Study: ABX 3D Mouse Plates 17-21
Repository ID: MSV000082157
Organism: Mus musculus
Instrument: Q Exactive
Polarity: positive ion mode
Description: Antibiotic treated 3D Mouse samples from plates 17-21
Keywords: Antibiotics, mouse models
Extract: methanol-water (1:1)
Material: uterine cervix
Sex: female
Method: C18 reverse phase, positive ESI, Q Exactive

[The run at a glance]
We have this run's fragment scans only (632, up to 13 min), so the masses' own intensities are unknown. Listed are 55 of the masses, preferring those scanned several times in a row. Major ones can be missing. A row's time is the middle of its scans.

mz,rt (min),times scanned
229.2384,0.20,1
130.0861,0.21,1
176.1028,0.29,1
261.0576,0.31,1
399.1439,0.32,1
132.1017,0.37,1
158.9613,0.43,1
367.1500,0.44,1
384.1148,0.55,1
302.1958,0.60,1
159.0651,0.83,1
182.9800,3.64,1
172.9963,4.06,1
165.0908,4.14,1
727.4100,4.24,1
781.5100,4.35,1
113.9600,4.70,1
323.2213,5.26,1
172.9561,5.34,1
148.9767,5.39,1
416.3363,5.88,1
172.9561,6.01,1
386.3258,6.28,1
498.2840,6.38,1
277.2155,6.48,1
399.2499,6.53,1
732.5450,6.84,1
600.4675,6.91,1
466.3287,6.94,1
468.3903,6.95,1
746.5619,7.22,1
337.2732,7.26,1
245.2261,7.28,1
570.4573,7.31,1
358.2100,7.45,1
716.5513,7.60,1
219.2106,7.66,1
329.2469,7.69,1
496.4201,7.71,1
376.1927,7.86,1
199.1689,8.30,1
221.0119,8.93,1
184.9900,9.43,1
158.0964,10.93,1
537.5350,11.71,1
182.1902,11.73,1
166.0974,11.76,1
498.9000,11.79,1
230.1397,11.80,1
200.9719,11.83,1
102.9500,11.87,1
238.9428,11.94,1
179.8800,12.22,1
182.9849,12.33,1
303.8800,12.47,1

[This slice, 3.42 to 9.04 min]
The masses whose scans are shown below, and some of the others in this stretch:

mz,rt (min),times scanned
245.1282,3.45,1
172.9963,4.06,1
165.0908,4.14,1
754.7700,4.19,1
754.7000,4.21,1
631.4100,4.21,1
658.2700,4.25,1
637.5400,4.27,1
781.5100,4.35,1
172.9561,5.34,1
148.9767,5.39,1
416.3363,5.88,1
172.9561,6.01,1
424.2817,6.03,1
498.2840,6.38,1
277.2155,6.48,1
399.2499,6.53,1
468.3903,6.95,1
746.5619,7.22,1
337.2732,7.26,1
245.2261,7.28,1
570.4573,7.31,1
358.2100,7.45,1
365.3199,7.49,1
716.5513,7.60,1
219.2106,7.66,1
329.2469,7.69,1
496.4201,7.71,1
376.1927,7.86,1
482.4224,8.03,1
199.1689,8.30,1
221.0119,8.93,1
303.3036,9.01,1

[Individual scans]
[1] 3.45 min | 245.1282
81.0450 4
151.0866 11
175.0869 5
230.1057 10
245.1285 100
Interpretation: Likely formula C14H16N2O2 ([M+H]+, ion C14H17N2O2+). (p = 0.91).
Possible structures for C14H16N2O2 [M+H]+ (probability): Aureusimine A, CC(C)c1ncc(Cc2ccc(O)cc2)[nH]c1=O, p=33%; CC(C)c1ncc(Cc2cccc(O)c2)[nH]c1=O (in silico), p=6%; none of these, p=61%
Assigned peaks: m/z 245.1285 precursor; m/z 230.1057 C13H14N2O2+•; m/z 175.0869 C10H11N2O+ (loss of C4H6O); m/z 151.0866 C8H11N2O+ (loss of C6H6O); m/z 81.0450 C4H5N2+

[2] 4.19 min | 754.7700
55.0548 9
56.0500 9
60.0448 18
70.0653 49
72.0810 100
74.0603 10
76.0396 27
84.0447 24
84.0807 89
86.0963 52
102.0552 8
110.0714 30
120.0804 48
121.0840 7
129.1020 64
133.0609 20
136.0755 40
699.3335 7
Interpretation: Small ions: 136.0755 C8H10NO+, 129.1020 C6H13N2O+, 120.0804 C8H10N+, 110.0714 C5H8N3+, 102.0552 C4H8NO2+, 86.0963 C5H12N+, 84.0807 C5H10N+, 84.0447 C4H6NO+, 76.0396 C2H6NO2+, 74.0603 C3H8NO+, 72.0810 C4H10N+, 70.0653 C4H8N+, 60.0448 C2H6NO+, 56.0500 C3H6N+, 55.0548 C4H7+.

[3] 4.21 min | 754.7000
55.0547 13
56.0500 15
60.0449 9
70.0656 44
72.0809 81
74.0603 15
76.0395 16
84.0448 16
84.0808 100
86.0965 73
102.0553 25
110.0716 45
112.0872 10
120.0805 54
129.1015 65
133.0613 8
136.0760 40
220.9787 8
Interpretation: Small ions: 136.0760 C8H10NO+, 120.0805 C8H10N+, 112.0872 C5H10N3+, 102.0553 C4H8NO2+, 86.0965 C5H12N+, 84.0808 C5H10N+, 84.0448 C4H6NO+, 76.0395 C2H6NO2+, 74.0603 C3H8NO+, 72.0809 C4H10N+, 70.0656 C4H8N+, 60.0449 C2H6NO+, 56.0500 C3H6N+, 55.0547 C4H7+.

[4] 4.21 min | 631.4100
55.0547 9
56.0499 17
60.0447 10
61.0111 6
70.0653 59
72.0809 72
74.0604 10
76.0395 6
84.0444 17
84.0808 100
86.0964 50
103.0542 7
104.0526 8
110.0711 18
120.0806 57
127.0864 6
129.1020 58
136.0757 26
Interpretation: Candidate ion formulas, none certain: C39H55N2O5+, score 0.30. Small ions: 136.0757 C8H10NO+, 129.1020 C6H13N2O+, 127.0864 C6H11N2O+, 120.0806 C8H10N+, 110.0711 C5H8N3+, 103.0542 C8H7+, 86.0964 C5H12N+, 84.0808 C5H10N+, 84.0444 C4H6NO+, 76.0395 C2H6NO2+, 74.0604 C3H8NO+, 72.0809 C4H10N+, 70.0653 C4H8N+, 60.0447 C2H6NO+, 56.0499 C3H6N+, 55.0547 C4H7+.

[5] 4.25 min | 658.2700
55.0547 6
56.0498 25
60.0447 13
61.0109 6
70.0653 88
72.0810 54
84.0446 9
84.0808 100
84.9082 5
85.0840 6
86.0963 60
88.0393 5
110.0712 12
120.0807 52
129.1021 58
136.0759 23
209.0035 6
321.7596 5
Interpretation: Small ions: 136.0759 C8H10NO+, 129.1021 C6H13N2O+, 120.0807 C8H10N+, 110.0712 C5H8N3+, 88.0393 C3H6NO2+, 86.0963 C5H12N+, 84.0808 C5H10N+, 84.0446 C4H6NO+, 72.0810 C4H10N+, 70.0653 C4H8N+, 60.0447 C2H6NO+, 56.0498 C3H6N+, 55.0547 C4H7+.

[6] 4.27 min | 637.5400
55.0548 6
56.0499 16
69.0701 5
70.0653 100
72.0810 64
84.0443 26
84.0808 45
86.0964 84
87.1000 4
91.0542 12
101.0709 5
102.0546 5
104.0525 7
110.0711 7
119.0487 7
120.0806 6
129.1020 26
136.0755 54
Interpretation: Candidate ion formulas, none certain: C40H69N4O2+, score 0.22. Small ions: 136.0755 C8H10NO+, 129.1020 C6H13N2O+, 120.0806 C8H10N+, 110.0711 C5H8N3+, 102.0546 C4H8NO2+, 101.0709 C4H9N2O+, 91.0542 C7H7+, 86.0964 C5H12N+, 84.0808 C5H10N+, 84.0443 C4H6NO+, 72.0810 C4H10N+, 70.0653 C4H8N+, 69.0701 C5H9+, 56.0499 C3H6N+, 55.0548 C4H7+.

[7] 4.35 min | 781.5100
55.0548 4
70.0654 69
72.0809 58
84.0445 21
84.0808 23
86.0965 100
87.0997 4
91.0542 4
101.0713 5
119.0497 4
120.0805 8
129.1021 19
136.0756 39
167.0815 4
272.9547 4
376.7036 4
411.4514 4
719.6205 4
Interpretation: Small ions: 136.0756 C8H10NO+, 129.1021 C6H13N2O+, 120.0805 C8H10N+, 101.0713 C4H9N2O+, 86.0965 C5H12N+, 84.0808 C5H10N+, 84.0445 C4H6NO+, 72.0809 C4H10N+, 70.0654 C4H8N+.

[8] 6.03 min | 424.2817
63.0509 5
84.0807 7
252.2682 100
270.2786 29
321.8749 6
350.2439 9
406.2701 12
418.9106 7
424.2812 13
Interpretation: Likely formula C20H42NO6P ([M+H]+, ion C20H43NO6P+). (p = 0.89). Likely class: Glycerophospholipids.
Assigned peaks: m/z 424.2812 precursor; m/z 406.2701 C20H41NO5P+ (loss of H2O); m/z 350.2439 C17H37NO4P+ (loss of C3H6O2); m/z 270.2786 C17H36NO+; m/z 252.2682 C17H34N+; m/z 84.0807 C5H10N+

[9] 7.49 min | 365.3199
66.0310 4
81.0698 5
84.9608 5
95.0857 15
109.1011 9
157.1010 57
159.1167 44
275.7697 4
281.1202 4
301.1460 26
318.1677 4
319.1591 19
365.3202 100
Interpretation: The ion is C27H41+. This ion alone may not settle the call. (p = 0.94).
Assigned peaks: m/z 365.3202 precursor; m/z 159.1167 C12H15+; m/z 157.1010 C12H13+; m/z 109.1011 C8H13+; m/z 95.0857 C7H11+; m/z 81.0698 C6H9+

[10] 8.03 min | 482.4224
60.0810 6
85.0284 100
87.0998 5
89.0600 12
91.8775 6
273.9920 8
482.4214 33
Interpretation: The ion is C29H56NO4+. (p = 1.00). Likely class: Fatty Acyls.
Assigned peaks: m/z 482.4214 precursor; m/z 85.0284 C4H5O2+; m/z 60.0810 C3H10N+

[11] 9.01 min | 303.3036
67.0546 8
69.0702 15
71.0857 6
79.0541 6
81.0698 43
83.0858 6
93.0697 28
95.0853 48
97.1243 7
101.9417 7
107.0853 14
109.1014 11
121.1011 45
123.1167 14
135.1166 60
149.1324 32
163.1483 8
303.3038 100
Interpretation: The ion is C22H39+. Possibly formed in the source. (p = 0.98).
Assigned peaks: m/z 303.3038 precursor; m/z 163.1483 C12H19+; m/z 149.1324 C11H17+; m/z 135.1166 C10H15+; m/z 123.1167 C9H15+; m/z 121.1011 C9H13+; m/z 109.1014 C8H13+; m/z 107.0853 C8H11+; m/z 95.0853 C7H11+; m/z 93.0697 C7H9+; m/z 83.0858 C6H11+; m/z 81.0698 C6H9+; m/z 79.0541 C6H7+; m/z 71.0857 C5H11+; m/z 69.0702 C5H9+; m/z 67.0546 C5H7+

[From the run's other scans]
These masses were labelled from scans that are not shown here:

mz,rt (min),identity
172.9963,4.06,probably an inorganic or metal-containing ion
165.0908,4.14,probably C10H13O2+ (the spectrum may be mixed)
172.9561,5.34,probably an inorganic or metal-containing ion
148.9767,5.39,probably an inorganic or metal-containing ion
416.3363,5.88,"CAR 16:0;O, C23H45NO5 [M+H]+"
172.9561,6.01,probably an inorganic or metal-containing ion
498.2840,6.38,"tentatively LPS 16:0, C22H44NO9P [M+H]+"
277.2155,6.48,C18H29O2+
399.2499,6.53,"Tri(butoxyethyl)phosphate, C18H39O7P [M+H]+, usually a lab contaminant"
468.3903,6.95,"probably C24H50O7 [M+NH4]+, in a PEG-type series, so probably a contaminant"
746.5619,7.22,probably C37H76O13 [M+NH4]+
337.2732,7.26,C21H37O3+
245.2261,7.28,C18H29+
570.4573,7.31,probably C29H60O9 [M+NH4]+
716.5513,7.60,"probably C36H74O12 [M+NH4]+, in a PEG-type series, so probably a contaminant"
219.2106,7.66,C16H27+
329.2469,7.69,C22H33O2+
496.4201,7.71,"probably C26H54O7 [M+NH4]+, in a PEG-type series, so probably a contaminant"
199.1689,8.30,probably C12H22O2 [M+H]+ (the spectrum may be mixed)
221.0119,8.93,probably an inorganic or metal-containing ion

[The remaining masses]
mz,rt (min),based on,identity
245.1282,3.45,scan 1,probably C14H16N2O2 [M+H]+
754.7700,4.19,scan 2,unlabelled
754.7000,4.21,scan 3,unlabelled
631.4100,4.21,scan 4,unlabelled
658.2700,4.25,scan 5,unlabelled
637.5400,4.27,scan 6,unlabelled
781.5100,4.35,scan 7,unlabelled
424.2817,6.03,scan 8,probably C20H42NO6P [M+H]+
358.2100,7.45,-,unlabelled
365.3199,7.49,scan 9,probably C27H41+
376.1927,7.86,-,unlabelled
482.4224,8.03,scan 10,C29H56NO4+
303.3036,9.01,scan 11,C22H39+